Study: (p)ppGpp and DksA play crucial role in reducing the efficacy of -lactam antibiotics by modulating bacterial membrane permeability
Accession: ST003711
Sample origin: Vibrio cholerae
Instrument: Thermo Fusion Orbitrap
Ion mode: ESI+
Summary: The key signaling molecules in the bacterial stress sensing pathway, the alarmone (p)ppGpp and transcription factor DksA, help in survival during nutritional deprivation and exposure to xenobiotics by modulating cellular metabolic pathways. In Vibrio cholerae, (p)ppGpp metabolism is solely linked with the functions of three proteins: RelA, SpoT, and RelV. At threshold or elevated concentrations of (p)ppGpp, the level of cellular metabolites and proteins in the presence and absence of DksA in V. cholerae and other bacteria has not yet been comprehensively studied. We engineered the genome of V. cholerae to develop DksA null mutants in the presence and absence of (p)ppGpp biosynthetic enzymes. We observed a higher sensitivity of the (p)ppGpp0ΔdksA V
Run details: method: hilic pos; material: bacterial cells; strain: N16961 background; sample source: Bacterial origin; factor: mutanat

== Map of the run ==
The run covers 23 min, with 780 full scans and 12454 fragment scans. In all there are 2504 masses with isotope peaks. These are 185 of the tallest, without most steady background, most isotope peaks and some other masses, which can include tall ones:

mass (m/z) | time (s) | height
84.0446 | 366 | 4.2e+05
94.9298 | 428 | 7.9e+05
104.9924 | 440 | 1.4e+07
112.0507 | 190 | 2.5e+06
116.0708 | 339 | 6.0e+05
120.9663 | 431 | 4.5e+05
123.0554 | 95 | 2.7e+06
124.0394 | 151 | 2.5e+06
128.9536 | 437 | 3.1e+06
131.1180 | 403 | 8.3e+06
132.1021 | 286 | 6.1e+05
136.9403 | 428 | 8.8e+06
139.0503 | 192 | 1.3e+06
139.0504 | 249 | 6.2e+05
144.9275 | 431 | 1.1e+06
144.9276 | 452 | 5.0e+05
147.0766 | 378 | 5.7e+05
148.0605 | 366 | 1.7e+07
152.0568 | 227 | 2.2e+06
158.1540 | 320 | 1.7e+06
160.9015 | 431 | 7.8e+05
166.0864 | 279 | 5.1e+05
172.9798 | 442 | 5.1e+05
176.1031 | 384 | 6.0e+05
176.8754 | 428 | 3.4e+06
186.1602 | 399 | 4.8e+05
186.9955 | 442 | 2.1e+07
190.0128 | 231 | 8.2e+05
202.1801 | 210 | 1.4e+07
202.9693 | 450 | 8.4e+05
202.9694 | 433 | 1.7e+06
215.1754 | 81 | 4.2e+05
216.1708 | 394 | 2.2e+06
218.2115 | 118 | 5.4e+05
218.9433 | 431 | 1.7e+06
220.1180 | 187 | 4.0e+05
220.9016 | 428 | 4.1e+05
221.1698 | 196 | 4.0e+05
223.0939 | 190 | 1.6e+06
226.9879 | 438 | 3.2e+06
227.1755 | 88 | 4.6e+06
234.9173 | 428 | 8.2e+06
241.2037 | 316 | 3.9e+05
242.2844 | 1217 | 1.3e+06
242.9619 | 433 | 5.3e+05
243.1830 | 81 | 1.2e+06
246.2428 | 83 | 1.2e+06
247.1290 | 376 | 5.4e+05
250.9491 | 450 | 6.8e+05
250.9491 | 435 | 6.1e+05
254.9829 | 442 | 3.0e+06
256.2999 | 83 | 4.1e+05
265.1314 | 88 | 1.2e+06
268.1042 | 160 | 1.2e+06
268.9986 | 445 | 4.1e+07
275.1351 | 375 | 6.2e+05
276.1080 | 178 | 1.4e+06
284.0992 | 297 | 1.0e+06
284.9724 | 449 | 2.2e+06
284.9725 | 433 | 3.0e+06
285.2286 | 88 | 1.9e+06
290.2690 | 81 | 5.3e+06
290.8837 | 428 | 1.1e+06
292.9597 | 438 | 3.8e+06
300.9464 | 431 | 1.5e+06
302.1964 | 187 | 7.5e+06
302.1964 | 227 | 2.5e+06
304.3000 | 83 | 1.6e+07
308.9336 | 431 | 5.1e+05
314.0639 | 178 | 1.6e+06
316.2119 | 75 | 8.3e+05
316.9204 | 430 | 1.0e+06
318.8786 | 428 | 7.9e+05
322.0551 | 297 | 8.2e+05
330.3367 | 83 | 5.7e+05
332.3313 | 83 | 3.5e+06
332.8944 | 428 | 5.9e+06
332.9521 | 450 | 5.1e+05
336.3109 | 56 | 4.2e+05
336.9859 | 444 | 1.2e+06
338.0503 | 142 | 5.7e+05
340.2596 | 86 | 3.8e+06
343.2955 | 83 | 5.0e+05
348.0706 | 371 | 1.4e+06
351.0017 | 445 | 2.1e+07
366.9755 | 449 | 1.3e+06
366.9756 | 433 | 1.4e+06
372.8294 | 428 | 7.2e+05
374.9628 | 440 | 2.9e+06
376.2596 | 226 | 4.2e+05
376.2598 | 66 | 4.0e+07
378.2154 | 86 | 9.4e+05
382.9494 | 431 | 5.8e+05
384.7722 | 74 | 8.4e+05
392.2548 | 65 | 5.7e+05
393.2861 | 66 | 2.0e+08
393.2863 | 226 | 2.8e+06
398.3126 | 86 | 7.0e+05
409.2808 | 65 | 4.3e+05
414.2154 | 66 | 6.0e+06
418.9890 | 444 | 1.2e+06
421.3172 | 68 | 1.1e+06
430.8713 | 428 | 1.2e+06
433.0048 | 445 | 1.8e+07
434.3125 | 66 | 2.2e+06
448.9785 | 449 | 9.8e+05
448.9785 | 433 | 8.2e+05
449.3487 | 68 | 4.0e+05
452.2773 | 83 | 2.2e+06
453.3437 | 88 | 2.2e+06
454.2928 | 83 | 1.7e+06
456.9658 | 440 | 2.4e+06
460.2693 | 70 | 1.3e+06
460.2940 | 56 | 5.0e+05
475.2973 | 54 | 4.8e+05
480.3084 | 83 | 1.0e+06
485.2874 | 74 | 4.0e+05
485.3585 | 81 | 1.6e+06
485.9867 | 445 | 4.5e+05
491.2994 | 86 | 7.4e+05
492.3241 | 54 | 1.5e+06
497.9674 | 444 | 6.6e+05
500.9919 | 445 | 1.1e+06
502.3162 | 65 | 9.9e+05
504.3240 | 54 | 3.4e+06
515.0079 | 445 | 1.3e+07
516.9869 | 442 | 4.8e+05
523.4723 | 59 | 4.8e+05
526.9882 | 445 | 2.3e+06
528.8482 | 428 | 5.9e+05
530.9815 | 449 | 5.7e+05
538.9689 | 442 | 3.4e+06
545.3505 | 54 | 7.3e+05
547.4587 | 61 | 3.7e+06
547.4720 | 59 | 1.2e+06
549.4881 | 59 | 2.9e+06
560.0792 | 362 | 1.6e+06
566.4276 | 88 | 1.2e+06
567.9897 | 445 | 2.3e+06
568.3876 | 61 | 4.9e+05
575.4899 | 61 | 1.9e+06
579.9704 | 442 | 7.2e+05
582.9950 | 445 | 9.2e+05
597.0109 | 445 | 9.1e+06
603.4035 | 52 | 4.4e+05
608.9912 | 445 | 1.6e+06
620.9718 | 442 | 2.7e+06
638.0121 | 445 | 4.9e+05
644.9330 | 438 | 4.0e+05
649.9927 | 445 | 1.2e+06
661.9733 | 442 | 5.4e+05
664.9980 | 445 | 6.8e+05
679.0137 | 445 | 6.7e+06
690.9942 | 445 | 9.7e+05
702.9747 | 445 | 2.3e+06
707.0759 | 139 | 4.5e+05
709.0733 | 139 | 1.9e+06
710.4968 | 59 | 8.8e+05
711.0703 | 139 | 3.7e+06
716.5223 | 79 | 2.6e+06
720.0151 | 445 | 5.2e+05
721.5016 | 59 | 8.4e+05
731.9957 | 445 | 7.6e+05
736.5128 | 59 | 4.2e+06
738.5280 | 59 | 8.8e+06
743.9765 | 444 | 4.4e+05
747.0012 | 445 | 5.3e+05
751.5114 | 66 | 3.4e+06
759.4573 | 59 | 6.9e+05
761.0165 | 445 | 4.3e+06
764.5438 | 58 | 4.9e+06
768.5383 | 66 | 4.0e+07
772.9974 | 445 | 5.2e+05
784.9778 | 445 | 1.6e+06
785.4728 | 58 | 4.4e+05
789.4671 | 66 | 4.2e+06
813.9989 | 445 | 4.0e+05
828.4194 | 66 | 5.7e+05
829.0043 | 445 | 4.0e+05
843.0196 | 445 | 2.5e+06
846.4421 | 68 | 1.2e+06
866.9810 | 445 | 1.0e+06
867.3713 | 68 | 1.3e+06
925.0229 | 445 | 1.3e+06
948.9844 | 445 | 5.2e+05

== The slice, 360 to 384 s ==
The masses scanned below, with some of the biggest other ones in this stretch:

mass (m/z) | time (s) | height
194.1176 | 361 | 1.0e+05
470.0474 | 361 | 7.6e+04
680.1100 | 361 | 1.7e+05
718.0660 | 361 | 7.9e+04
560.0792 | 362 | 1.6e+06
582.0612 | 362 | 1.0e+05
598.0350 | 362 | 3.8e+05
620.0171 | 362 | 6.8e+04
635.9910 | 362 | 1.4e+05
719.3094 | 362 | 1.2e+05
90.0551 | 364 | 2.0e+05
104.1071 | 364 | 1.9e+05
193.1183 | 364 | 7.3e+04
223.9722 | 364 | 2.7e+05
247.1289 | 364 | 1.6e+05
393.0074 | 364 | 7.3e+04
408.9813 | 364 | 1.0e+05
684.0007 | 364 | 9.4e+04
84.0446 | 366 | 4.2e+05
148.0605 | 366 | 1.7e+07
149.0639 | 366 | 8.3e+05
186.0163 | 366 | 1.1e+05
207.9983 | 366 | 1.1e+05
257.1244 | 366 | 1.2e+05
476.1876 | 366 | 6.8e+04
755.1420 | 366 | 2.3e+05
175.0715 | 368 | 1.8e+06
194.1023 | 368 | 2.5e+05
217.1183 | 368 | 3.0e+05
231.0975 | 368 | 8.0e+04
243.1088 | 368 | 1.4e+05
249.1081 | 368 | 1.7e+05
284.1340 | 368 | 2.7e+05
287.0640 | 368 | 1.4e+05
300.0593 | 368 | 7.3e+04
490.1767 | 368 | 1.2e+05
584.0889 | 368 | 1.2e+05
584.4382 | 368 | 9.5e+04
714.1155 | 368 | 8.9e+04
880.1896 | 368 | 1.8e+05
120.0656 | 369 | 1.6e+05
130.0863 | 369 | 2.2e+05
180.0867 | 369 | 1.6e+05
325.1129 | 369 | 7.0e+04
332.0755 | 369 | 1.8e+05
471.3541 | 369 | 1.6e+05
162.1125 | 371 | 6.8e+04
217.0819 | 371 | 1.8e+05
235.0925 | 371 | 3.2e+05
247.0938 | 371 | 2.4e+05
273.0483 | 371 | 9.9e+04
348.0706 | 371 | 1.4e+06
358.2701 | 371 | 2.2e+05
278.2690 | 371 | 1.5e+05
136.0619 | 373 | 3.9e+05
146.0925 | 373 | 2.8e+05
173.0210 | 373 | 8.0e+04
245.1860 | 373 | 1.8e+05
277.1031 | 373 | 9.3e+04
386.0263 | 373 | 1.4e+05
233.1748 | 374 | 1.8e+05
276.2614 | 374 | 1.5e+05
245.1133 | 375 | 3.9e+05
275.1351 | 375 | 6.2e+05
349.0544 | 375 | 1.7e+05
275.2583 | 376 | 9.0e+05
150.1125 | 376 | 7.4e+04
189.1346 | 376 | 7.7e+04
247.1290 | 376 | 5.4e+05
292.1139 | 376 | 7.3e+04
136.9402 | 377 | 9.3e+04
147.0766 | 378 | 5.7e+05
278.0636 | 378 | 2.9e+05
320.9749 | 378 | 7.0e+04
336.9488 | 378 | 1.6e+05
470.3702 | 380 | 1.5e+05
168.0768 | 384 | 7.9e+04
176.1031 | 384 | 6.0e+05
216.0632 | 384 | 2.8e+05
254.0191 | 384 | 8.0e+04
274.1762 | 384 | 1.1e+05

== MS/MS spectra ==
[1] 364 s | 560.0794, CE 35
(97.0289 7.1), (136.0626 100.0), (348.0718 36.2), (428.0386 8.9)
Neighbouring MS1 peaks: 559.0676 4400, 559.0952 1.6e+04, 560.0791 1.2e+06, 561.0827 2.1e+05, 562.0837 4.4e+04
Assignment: [M+H]+ of C15H23N5O14P2: Adenosine 5'-diphosphoribose, Nc1ncnc2c1ncn2C1OC(COP(=O)(O)OP(=O)(O)OCC(O)C(O)C(O)C=O)C(O)C1O, or an isomer much like it. Likely class: Purine nucleotides.
Peak assignments:
- 428.0386 = C10H16N5O10P2+
- 136.0626 = C5H6N5+
- 97.0289 = C5H5O2+
Structure candidates for C15H23N5O14P2 [M+H]+, most likely first:
- Adenosine 5'-diphosphoribose, Nc1ncnc2c1ncn2C1OC(COP(=O)(O)OP(=O)(O)OCC2OC(O)C(O)C2O)C(O)C1O (0.13)
- other (0.87)

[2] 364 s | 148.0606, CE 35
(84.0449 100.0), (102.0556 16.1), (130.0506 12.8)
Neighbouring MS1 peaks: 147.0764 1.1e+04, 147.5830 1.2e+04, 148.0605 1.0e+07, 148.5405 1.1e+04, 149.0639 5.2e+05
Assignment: C5H9NO4, seen as [M+H]+; assigned to glutamic acid, NC(CCC(=O)O)C(=O)O.
Peak assignments:
- 130.0506 = C5H8NO3+ loss of H2O
- 102.0556 = C4H8NO2+ loss of CH2O2
- 84.0449 = C4H6NO+ loss of CH2O2 + H2O
Structure candidates for C5H9NO4 [M+H]+, most likely first:
- glutamic acid, NC(CCC(=O)O)C(=O)O (0.94)
- other (0.06)

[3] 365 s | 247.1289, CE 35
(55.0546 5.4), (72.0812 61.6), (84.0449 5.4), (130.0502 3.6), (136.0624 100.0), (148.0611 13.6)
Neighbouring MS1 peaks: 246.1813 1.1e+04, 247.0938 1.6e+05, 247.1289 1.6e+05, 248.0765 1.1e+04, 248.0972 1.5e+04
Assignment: Ion formula probably C10H19N2O5+. A better scan would help confirm this. The spectrum may be mixed.

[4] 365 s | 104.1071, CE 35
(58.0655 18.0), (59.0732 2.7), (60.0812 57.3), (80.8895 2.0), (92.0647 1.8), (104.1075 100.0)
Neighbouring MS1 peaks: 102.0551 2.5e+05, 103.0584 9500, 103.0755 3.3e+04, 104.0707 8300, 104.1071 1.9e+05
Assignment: C5H14NO, seen as [M]+; assigned to Choline, C[N+](C)(C)CCO. Likely class: Organonitrogen compounds.
Peak assignments:
- 104.1075 = C5H14NO+ (precursor)
- 60.0812 = C3H10N+ protonated trimethylamine
- 58.0655 = C3H8N+ dimethyliminium
Structure candidates for C5H14NO [M]+, most likely first:
- Choline, C[N+](C)(C)CCO (0.93)
- other (0.07)

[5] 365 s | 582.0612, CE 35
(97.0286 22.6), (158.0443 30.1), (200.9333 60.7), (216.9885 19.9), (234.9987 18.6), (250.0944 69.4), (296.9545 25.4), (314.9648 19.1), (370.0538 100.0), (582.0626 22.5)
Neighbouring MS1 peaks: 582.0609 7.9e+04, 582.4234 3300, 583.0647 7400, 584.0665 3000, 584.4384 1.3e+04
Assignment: Appears at about the same time as scan 1, and together they fit one molecule, C15H23N5O14P2, as [M+H]+ there and [M+Na]+ here. [M+Na]+ of C15H23N5O14P2: Adenosine 5'-diphosphoribose, Nc1ncnc2c1ncn2C1OC(COP(=O)(O)OP(=O)(O)OCC2OC(O)C(O)C2O)C(O)C1O, or an isomer much like it.
Peak assignments:
- 582.0626 = C15H23N5NaO14P2+ (precursor)
- 216.9885 = C5H7NaO6P+
- 158.0443 = C5H5N5Na+
- 97.0286 = C5H5O2+
Structure candidates for C15H23N5O14P2 [M+Na]+, most likely first:
- Adenosine 5'-diphosphoribose, Nc1ncnc2c1ncn2C1OC(COP(=O)(O)OP(=O)(O)OCC2OC(O)C(O)C2O)C(O)C1O (0.42)
- other (0.58)

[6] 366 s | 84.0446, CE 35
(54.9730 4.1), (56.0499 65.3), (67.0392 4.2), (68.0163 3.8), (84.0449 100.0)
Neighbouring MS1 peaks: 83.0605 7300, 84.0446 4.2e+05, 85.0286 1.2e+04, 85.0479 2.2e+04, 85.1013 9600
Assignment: Comes out with scan 2, whose fragments include this mass, so it may be a piece formed before the scan. From this scan alone: Ion formula C4H6NO+; adduct and structure open. May be an in-source fragment.
Peak assignments:
- 84.0449 = C4H6NO+ (precursor)
- 56.0499 = C3H6N+ loss of CO

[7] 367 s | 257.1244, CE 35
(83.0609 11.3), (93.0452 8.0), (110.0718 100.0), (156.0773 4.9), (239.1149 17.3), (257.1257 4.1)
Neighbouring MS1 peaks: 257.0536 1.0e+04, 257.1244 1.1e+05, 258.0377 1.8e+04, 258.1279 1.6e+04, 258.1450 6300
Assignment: Likely formula C10H16N4O4 ([M+H]+, ion C10H17N4O4+).
Peak assignments:
- 257.1257 = C10H17N4O4+ (precursor)
- 239.1149 = C10H15N4O3+ loss of H2O
- 156.0773 = C6H10N3O2+
- 110.0718 = C5H8N3+
- 93.0452 = C5H5N2+
- 83.0609 = C4H7N2+
Structure candidates for C10H16N4O4 [M+H]+, most likely first:
- Histidylthreonine, CC(O)C(NC(=O)C(N)Cc1c[nH]cn1)C(=O)O (0.42)
- Thr-His, CC(O)C(N)C(=O)NC(Cc1cnc[nH]1)C(=O)O (0.07)
- other (0.51)

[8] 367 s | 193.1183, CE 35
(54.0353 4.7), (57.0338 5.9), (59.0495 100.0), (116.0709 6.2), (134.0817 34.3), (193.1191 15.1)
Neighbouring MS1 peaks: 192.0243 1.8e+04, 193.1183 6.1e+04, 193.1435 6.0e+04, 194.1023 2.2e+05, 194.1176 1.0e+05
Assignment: Ion formula probably C7H17N2O4+.
Peak assignments:
- 193.1191 = C7H17N2O4+ (precursor)
- 134.0817 = C5H12NO3+ loss of C2H5NO
- 116.0709 = C5H10NO2+ loss of C2H7NO2
- 59.0495 = C3H7O+
- 57.0338 = C3H5O+

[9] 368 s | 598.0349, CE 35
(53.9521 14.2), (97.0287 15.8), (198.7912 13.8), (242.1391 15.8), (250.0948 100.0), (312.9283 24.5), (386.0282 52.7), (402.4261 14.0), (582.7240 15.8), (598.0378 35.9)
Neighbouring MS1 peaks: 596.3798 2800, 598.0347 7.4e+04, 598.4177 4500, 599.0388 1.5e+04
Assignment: Appears at about the same time as scan 1, and the two masses fit one molecule, C15H23N5O14P2, as [M+H]+ there and [M+K]+ here. [M+K]+ of C15H23N5O14P2; a weak lead is Adenosine 5'-diphosphoribose, Nc1ncnc2c1ncn2C1OC(COP(=O)(O)OP(=O)(O)OCC2OC(O)C(O)C2O)C(O)C1O or something close to it. A better scan would help confirm this.
Peak assignments:
- 598.0378 = C15H23KN5O14P2+ (precursor)
- 250.0948 = C10H12N5O3+
- 97.0287 = C5H5O2+
Structure candidates for C15H23N5O14P2 [M+K]+, most likely first:
- Adenosine 5'-diphosphoribose, Nc1ncnc2c1ncn2C1OC(COP(=O)(O)OP(=O)(O)OCC2OC(O)C(O)C2O)C(O)C1O (0.23)
- 2'-(5-phosphoribosyl)-5'-AMP, Nc1ncnc2c1ncn2C1OC(COP(=O)(O)O)C(O)C1OC1OC(COP(=O)(O)O)C(O)C1O (0.07)
- other (0.70)

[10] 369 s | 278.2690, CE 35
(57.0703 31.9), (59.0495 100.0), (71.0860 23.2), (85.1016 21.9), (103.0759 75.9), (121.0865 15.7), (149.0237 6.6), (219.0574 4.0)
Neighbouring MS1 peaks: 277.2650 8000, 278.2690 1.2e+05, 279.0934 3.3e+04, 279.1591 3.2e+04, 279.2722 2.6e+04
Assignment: [M+NH4]+ of C15H32O3; a weak lead is 1-[2-(2-methoxyethoxy)ethoxy]decane, CCCCCCCCCCOCCOCCOC or something close to it.
Peak assignments:
- 121.0865 = C5H13O3+
- 103.0759 = C5H11O2+
- 85.1016 = C6H13+
- 71.0860 = C5H11+
- 59.0495 = C3H7O+
- 57.0703 = C4H9+

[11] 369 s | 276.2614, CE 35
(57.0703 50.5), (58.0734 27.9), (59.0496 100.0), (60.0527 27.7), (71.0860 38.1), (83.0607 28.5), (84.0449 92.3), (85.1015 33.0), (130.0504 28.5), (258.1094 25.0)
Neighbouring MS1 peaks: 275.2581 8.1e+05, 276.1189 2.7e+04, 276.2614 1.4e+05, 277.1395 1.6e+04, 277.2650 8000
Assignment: Ion formula C16H35O3+; adduct and structure open. What was isolated is the M+1 isotope of that ion.

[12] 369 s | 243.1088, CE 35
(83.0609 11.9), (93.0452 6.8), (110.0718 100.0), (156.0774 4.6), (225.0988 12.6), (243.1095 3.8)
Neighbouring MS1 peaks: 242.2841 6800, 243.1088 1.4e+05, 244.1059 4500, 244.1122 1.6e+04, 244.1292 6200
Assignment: Ion formula C9H15N4O4+; adduct and structure open. Likely class: Carboxylic acids and derivatives.
Peak assignments:
- 243.1095 = C9H15N4O4+ (precursor)
- 225.0988 = C9H13N4O3+ loss of H2O
- 156.0774 = C6H10N3O2+ loss of C3H5NO2
- 110.0718 = C5H8N3+
- 93.0452 = C5H5N2+
- 83.0609 = C4H7N2+

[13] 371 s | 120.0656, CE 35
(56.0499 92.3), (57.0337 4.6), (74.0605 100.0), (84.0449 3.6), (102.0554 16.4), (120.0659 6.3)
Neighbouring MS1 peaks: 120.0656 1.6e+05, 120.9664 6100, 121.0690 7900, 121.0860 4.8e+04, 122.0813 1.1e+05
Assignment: Likely formula C4H9NO3 ([M+H]+, ion C4H10NO3+). Likely class: Carboxylic acids and derivatives.
Peak assignments:
- 120.0659 = C4H10NO3+ (precursor)
- 102.0554 = C4H8NO2+ loss of H2O
- 74.0605 = C3H8NO+ loss of CH2O2
- 57.0337 = C3H5O+ loss of CH5NO2
- 56.0499 = C3H6N+ loss of CH2O2 + H2O
Structure candidates for C4H9NO3 [M+H]+, most likely first:
- threonine, CC(O)C(N)C(=O)O (0.16)
- other (0.84)

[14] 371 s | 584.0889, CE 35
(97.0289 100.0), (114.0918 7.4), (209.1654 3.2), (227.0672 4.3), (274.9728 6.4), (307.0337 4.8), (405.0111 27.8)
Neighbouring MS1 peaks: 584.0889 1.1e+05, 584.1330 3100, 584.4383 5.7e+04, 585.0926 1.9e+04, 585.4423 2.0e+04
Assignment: Formula C15H24N2O17P2, ion [M+NH4]+. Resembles Uridine diphosphate glucose (O=c1nc(O)ccn1C1OC(COP(=O)(O)OP(=O)(O)OC2OC(CO)C(O)C(O)C2O)C(O)C1O) but not peak for peak; possibly an isomer.
Peak assignments:
- 405.0111 = C9H15N2O12P2+
- 307.0337 = C9H12N2O8P+
- 274.9728 = C5H9O9P2+
- 227.0672 = C9H11N2O5+
- 97.0289 = C5H5O2+

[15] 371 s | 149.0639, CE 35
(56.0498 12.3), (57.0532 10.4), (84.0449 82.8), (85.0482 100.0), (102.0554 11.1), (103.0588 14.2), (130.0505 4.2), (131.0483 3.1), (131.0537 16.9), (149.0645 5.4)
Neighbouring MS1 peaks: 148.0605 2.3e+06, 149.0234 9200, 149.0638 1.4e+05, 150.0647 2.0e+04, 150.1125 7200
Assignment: Ion formula C5H10NO4+; adduct and structure open. What was isolated is the M+1 isotope of that ion.

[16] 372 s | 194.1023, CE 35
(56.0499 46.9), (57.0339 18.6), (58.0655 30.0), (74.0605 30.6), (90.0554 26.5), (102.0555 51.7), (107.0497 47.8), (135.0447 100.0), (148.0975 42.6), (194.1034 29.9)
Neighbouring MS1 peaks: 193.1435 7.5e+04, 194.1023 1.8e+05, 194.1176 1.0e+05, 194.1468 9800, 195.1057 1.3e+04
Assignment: Ion formula C7H16NO5+; adduct and structure open.
Peak assignments:
- 194.1034 = C7H16NO5+ (precursor)
- 148.0975 = C6H14NO3+ loss of CH2O2
- 102.0555 = C4H8NO2+ loss of C3H8O3
- 90.0554 = C3H8NO2+
- 74.0605 = C3H8NO+
- 58.0655 = C3H8N+
- 57.0339 = C3H5O+
- 56.0499 = C3H6N+

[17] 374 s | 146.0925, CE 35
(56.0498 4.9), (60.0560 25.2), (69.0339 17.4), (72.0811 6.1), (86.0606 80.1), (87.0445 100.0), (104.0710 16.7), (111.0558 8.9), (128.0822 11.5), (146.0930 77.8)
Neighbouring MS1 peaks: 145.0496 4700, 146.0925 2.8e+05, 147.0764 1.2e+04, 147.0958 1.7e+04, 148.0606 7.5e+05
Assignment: [M+H]+, C5H11N3O2, N=C(N)NCCCC(=O)O, 4-guanidinobutanoic acid [level 2].
Peak assignments:
- 146.0930 = C5H12N3O2+ (precursor)
- 128.0822 = C5H10N3O+ loss of H2O
- 111.0558 = C5H7N2O+ loss of H2O + NH3
- 104.0710 = C4H10NO2+ loss of CH2N2
- 87.0445 = C4H7O2+ from *CCCC(=O)O
- 86.0606 = C4H8NO+ loss of CH4N2O
- 69.0339 = C4H5O+ loss of CH7N3O

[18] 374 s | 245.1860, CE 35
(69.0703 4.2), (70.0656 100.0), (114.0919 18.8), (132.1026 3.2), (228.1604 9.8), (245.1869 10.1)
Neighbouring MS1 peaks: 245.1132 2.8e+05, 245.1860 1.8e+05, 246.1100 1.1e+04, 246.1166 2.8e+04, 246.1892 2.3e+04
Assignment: Likely formula C12H24N2O3 ([M+H]+, ion C12H25N2O3+).
Peak assignments:
- 245.1869 = C12H25N2O3+ (precursor)
- 228.1604 = C12H22NO3+ loss of NH3
- 114.0919 = C6H12NO+
- 70.0656 = C4H8N+
- 69.0703 = C5H9+

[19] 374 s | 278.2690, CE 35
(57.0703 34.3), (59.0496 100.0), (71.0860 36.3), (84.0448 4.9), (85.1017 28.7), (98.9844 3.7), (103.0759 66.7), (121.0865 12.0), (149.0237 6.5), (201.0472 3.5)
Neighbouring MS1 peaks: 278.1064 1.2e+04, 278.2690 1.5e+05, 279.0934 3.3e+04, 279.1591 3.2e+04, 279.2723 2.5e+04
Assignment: [M+NH4]+ of C15H32O3; a weak lead is 1-[2-(2-methoxyethoxy)ethoxy]decane, CCCCCCCCCCOCCOCCOC or something close to it.
Peak assignments:
- 121.0865 = C5H13O3+
- 103.0759 = C5H11O2+
- 85.1017 = C6H13+
- 71.0860 = C5H11+
- 59.0496 = C3H7O+
- 57.0703 = C4H9+

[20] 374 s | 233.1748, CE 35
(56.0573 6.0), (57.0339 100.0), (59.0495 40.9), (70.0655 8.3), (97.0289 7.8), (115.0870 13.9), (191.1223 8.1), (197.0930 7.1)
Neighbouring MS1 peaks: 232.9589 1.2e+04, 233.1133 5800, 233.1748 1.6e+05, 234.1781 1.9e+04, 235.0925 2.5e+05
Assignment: Ion formula probably C12H25O4+.
Peak assignments:
- 97.0289 = C5H5O2+
- 59.0495 = C3H7O+
- 57.0339 = C3H5O+

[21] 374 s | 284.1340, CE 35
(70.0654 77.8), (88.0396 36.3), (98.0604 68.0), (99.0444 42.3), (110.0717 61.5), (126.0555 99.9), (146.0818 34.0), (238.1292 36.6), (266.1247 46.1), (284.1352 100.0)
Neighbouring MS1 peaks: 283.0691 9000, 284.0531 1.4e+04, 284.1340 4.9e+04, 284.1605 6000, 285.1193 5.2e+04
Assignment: Likely formula C10H21NO8 ([M+H]+, ion C10H22NO8+). A better scan would help confirm this.
Peak assignments:
- 284.1352 = C10H22NO8+ (precursor)
- 266.1247 = C10H20NO7+ loss of H2O
- 238.1292 = C9H20NO6+ loss of CH2O2
- 146.0818 = C6H12NO3+
- 126.0555 = C6H8NO2+
- 99.0444 = C5H7O2+
- 98.0604 = C5H8NO+
- 88.0396 = C3H6NO2+
- 70.0654 = C4H8N+

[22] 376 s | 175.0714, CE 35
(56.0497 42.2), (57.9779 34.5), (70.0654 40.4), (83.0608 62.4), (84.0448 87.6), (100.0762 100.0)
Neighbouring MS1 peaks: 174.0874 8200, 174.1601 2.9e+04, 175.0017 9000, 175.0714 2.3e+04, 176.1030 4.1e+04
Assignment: Likely formula C6H10N2O4 ([M+H]+, ion C6H11N2O4+). Likely class: Carboxylic acids and derivatives. The spectrum may be mixed.
Peak assignments:
- 100.0762 = C5H10NO+ loss of CHNO3
- 84.0448 = C4H6NO+ loss of C2H5NO3
- 83.0608 = C4H7N2+ loss of C2H4O4
- 70.0654 = C4H8N+
- 56.0497 = C3H6N+
Structure candidates for C6H10N2O4 [M+H]+, most likely first:
- 2-amino-5-formamido-5-oxopentanoic acid, NC(CCC(=O)NC=O)C(=O)O (0.24)
- 4-aminopyrrolidine-2,4-dicarboxylic acid, NC1(C(=O)O)CNC(C(=O)O)C1 (0.12)
- 3,6-diamino-2,6-dioxohexanoic acid, NC(=O)CCC(N)C(=O)C(=O)O (0.04)
- other (0.60)

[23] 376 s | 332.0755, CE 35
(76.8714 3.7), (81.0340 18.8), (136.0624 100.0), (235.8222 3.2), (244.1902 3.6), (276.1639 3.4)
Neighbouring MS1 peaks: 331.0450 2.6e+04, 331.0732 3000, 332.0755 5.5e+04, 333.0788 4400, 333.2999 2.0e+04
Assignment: Tentatively Deoxyadenosine monophosphate, Nc1ncnc2c1ncn2C1CC(O)C(COP(=O)(O)O)O1 (C10H14N5O6P, [M+H]+).
Peak assignments:
- 136.0624 = C5H6N5+
- 81.0340 = C5H5O+
Structure candidates for C10H14N5O6P [M+H]+, most likely first:
- Deoxyadenosine monophosphate, Nc1ncnc2c1ncn2C1CC(O)C(COP(=O)(O)O)O1 (0.61)
- Nc1ncnc2c1ncn2C1CC(OP(=O)(O)O)C(CO)O1 (0.03)
- other (0.36)

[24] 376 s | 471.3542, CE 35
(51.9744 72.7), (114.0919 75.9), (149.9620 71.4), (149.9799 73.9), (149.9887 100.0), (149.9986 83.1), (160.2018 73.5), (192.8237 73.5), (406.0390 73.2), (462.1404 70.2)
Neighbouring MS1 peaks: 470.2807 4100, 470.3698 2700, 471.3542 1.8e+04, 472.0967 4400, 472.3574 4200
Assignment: Ion formula C24H47N4O5+; adduct and structure open. A better scan would help confirm this. Some main peaks are unassigned, so the spectrum may be mixed.

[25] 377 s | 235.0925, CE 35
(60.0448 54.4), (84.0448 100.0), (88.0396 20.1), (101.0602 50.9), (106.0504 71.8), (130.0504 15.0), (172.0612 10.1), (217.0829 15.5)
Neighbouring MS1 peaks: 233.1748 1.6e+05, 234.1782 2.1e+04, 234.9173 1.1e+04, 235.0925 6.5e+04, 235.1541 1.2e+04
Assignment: [M+H]+ of C8H14N2O6; a weak lead is H-glu-ser-oh, NC(CCC(=O)O)C(=O)NC(CO)C(=O)O or something close to it. Likely class: Carboxylic acids and derivatives.
Peak assignments:
- 217.0829 = C8H13N2O5+ loss of H2O
- 172.0612 = C7H10NO4+ loss of CH5NO2
- 130.0504 = C5H8NO3+
- 106.0504 = C3H8NO3+
- 101.0602 = C5H9O2+
- 88.0396 = C3H6NO2+
- 84.0448 = C4H6NO+
- 60.0448 = C2H6NO+

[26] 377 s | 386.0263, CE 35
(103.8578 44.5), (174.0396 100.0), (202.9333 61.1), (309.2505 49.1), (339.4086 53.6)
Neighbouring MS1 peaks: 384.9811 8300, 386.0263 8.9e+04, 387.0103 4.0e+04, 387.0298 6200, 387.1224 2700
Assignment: Ion formula C10H14KN5O7P+; adduct and structure open. This ion alone may not settle the call.

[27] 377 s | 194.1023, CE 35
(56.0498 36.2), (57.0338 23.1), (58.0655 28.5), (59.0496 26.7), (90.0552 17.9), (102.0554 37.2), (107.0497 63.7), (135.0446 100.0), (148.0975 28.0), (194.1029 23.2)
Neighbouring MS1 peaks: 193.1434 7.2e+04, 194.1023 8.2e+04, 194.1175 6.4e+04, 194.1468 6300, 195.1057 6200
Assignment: Ion formula C7H16NO5+; adduct and structure open. Likely class: Carboxylic acids and derivatives.
Peak assignments:
- 194.1029 = C7H16NO5+ (precursor)
- 148.0975 = C6H14NO3+ loss of CH2O2
- 102.0554 = C4H8NO2+ loss of C3H8O3
- 90.0552 = C3H8NO2+
- 59.0496 = C3H7O+
- 58.0655 = C3H8N+
- 57.0338 = C3H5O+
- 56.0498 = C3H6N+

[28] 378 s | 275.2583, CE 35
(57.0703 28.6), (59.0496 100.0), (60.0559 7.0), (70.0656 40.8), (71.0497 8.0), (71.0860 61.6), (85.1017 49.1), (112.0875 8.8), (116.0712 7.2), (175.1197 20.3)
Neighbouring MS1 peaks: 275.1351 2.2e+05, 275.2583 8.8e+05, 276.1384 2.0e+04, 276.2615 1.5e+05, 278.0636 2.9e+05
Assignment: Not annotated.

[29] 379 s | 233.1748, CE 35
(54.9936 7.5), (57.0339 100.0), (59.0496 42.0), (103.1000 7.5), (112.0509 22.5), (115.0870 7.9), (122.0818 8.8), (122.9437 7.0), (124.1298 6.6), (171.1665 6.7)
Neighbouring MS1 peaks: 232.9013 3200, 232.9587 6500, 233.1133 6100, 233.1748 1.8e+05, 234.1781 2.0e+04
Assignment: Ion formula C12H25O4+; adduct and structure open. A better scan would help confirm this.
Peak assignments:
- 59.0496 = C3H7O+
- 57.0339 = C3H5O+

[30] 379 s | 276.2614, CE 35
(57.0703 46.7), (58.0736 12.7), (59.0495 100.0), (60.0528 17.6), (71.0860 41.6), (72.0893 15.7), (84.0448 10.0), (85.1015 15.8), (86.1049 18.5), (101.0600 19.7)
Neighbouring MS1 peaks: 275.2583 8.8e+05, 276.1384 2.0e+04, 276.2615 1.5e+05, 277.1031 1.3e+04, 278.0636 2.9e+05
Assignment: Likely formula C16H34O3 ([M+H]+, ion C16H35O3+). What was isolated is the M+1 isotope of that ion.

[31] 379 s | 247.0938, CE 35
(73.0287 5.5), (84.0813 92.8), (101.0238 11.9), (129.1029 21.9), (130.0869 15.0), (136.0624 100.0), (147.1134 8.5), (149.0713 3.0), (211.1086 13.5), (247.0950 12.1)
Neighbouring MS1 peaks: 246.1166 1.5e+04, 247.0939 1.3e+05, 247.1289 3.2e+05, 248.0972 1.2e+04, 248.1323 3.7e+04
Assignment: Ion formula C10H11N6O2+; adduct and structure open. A better scan would help confirm this. The spectrum may be mixed.

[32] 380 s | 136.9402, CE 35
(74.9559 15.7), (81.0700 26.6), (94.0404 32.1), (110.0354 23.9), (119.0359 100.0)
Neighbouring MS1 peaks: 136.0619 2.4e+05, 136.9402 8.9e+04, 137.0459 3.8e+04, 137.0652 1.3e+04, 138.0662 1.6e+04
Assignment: Unassigned.

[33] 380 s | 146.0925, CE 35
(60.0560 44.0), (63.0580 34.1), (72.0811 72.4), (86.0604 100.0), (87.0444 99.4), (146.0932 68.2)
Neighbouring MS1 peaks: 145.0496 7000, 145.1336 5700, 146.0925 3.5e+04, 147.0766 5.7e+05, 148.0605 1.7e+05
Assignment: Tentatively 4-guanidinobutanoic acid, NC(N)=NCCCC(=O)O (C5H11N3O2, [M+H]+).
Peak assignments:
- 146.0932 = C5H12N3O2+ (precursor)
- 87.0444 = C4H7O2+ loss of CH5N3
- 86.0604 = C4H8NO+ loss of CH4N2O
- 72.0811 = C4H10N+ loss of CH2N2O2
Structure candidates for C5H11N3O2 [M+H]+, most likely first:
- 4-guanidinobutanoic acid, NC(N)=NCCCC(=O)O (0.60)
- 4-(hydrazinylmethylideneamino)butanoic acid, NN=CNCCCC(=O)O (0.08)
- NC(N)=NC(=O)CCCO (in silico) (0.03)
- other (0.29)

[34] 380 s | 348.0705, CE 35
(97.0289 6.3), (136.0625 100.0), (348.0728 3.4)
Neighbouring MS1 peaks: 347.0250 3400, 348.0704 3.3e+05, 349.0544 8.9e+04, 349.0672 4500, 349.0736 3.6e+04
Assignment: Likely adenosine 5'-monophosphate, Nc1ncnc2c1ncn2C1OC(COP(=O)(O)O)C(O)C1O (C10H14N5O7P, [M+H]+). Likely class: Purine nucleotides.
Peak assignments:
- 348.0728 = C10H15N5O7P+ (precursor)
- 136.0625 = C5H6N5+ protonated adenine
- 97.0289 = C5H5O2+
Structure candidates for C10H14N5O7P [M+H]+, most likely first:
- adenosine 5'-monophosphate, Nc1ncnc2c1ncn2C1OC(COP(=O)(O)O)C(O)C1O (0.81)
- 3'-AMP, Nc1ncnc2c1ncn2C1OC(CO)C(OP(=O)(O)O)C1O (0.03)
- other (0.16)

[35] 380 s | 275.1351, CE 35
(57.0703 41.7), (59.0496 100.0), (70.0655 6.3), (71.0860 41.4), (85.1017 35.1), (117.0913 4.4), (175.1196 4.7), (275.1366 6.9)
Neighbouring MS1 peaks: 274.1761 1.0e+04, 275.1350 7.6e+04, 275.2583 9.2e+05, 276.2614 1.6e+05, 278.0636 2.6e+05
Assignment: Likely formula C10H18N4O5 ([M+H]+, ion C10H19N4O5+). A better scan would help confirm this. The spectrum may be mixed.
Peak assignments:
- 275.1366 = C10H19N4O5+ (precursor)
- 175.1196 = C6H15N4O2+
- 117.0913 = C6H13O2+
- 85.1017 = C6H13+
- 71.0860 = C5H11+
- 70.0655 = C4H8N+
- 59.0496 = C3H7O+
- 57.0703 = C4H9+

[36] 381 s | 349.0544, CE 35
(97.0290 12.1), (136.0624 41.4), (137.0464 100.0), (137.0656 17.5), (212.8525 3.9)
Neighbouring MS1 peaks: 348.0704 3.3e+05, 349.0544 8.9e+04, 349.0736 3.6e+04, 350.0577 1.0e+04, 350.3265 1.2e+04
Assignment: No confident match or formula.

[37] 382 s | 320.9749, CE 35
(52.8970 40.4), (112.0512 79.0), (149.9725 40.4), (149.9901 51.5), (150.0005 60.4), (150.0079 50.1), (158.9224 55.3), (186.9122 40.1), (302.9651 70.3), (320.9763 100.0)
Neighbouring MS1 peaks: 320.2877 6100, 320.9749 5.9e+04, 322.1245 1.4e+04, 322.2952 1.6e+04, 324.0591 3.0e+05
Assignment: Ion formula C6H12KNaO9P+; adduct and structure open. This ion alone may not settle the call.

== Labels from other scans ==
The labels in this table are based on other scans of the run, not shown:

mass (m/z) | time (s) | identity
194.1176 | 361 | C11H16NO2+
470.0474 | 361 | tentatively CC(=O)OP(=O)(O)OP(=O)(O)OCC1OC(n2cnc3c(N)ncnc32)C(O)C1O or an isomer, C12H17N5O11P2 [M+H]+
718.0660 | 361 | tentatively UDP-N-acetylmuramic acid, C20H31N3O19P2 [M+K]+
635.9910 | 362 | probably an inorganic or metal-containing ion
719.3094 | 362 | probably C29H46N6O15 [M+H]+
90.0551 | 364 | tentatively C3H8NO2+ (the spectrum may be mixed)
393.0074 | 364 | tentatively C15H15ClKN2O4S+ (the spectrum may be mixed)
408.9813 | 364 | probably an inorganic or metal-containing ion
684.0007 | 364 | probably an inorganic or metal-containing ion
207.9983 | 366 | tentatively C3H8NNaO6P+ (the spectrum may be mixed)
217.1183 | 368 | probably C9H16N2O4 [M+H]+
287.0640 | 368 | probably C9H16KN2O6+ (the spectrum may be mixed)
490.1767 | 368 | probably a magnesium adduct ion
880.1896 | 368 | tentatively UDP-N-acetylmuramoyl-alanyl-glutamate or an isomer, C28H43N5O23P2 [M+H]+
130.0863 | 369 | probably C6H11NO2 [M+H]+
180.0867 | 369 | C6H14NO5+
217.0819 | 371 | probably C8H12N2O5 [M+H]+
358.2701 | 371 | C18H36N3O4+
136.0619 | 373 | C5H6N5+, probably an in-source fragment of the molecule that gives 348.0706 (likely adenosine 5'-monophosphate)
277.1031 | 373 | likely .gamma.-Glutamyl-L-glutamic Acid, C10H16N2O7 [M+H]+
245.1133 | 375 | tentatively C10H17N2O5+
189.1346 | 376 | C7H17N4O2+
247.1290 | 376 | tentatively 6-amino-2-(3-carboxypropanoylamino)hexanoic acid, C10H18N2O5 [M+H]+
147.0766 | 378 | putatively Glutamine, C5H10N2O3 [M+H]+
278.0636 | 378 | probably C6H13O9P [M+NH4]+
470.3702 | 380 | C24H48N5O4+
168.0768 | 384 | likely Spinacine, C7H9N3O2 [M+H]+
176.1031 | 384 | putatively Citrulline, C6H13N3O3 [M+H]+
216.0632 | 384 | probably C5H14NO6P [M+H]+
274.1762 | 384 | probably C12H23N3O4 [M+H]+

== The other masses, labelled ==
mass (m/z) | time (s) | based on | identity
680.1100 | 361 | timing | probably [M+H]+ of the molecule that gives 718.0660 (tentatively UDP-N-acetylmuramic acid)
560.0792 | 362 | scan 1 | Adenosine 5'-diphosphoribose or an isomer, C15H23N5O14P2 [M+H]+
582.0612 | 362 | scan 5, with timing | probably [M+Na]+ of the molecule that gives 560.0792 (Adenosine 5'-diphosphoribose or an isomer)
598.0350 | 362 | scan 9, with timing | probably [M+K]+ of the molecule that gives 560.0792 (Adenosine 5'-diphosphoribose or an isomer)
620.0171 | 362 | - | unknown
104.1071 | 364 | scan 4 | Choline, C5H14NO [M]+
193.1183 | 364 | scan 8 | tentatively C7H17N2O4+
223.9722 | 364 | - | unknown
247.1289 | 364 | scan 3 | tentatively C10H19N2O5+ (the spectrum may be mixed)
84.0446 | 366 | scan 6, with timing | C4H6NO+, probably an in-source fragment of the molecule that gives 148.0605 (glutamic acid)
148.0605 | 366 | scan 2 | glutamic acid, C5H9NO4 [M+H]+
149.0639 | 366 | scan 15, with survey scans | probably an isotope peak of 148.0605
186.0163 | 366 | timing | probably [M+K]+ of the molecule that gives 148.0605 (glutamic acid)
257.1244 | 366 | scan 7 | probably C10H16N4O4 [M+H]+
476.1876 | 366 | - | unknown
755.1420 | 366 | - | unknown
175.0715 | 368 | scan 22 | probably C6H10N2O4 [M+H]+ (the spectrum may be mixed)
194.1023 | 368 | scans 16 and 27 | C7H16NO5+
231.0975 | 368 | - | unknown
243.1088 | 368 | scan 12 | C9H15N4O4+
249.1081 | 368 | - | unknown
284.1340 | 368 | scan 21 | probably C10H21NO8 [M+H]+
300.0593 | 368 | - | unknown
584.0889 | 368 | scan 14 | tentatively Uridine diphosphate glucose or an isomer, C15H24N2O17P2 [M+NH4]+
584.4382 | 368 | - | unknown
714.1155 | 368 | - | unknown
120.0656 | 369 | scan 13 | probably C4H9NO3 [M+H]+
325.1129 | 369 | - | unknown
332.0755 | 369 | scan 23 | tentatively Deoxyadenosine monophosphate, C10H14N5O6P [M+H]+
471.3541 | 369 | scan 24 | probably C24H47N4O5+ (the spectrum may be mixed)
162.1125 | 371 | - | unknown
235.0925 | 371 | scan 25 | tentatively H-glu-ser-oh or an isomer, C8H14N2O6 [M+H]+
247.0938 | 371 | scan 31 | probably C10H11N6O2+ (the spectrum may be mixed)
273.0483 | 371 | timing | probably [M+K]+ of the molecule that gives 235.0925 (tentatively H-glu-ser-oh or an isomer)
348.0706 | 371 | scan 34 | likely adenosine 5'-monophosphate, C10H14N5O7P [M+H]+
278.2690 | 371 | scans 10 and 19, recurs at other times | tentatively 1-[2-(2-methoxyethoxy)ethoxy]decane or an isomer, C15H32O3 [M+NH4]+, usually a lab contaminant (perhaps background, or a peak's tail)
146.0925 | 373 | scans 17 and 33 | putatively 4-guanidinobutanoic acid, C5H11N3O2 [M+H]+
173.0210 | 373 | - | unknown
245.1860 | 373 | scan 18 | probably C12H24N2O3 [M+H]+
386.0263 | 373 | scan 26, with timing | probably [M+K]+ of the molecule that gives 348.0706 (likely adenosine 5'-monophosphate)
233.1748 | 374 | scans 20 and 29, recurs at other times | tentatively C12H25O4+ (perhaps background, or a peak's tail)
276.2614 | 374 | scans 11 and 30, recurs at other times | perhaps an isotope peak of C16H35O3+ (perhaps background, or a peak's tail)
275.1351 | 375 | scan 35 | probably C10H18N4O5 [M+H]+ (the spectrum may be mixed)
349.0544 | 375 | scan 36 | unknown
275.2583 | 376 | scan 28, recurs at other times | unknown (perhaps background, or a peak's tail)
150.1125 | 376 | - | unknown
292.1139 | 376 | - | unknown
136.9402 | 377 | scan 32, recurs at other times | unknown (perhaps background, or a peak's tail)
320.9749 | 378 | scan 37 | probably C6H12KNaO9P+
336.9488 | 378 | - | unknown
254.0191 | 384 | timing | probably [M+K]+ of the molecule that gives 216.0632 (C5H14NO6P)

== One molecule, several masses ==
- At 361 s, 2 masses probably come from one molecule, tentatively UDP-N-acetylmuramic acid (C20H31N3O19P2): 718.0660 [M+K]+ and 680.1100 [M+H]+.
- At 362 s, 3 masses probably come from one molecule, Adenosine 5'-diphosphoribose or an isomer (C15H23N5O14P2): 560.0792 [M+H]+, 582.0612 [M+Na]+ and 598.0350 [M+K]+.
- At 366 s, 3 masses probably come from one molecule, glutamic acid (C5H9NO4): 148.0605 [M+H]+, 186.0163 [M+K]+ and 84.0446 fragment.
- At 371 s, 3 masses probably come from one molecule, likely adenosine 5'-monophosphate (C10H14N5O7P): 348.0706 [M+H]+, 386.0263 [M+K]+ and 136.0619 fragment.
- At 371 s, 2 masses probably come from one molecule, tentatively H-glu-ser-oh or an isomer (C8H14N2O6): 235.0925 [M+H]+ and 273.0483 [M+K]+.
- At 384 s, 2 masses probably come from one molecule, C5H14NO6P: 216.0632 [M+H]+ and 254.0191 [M+K]+.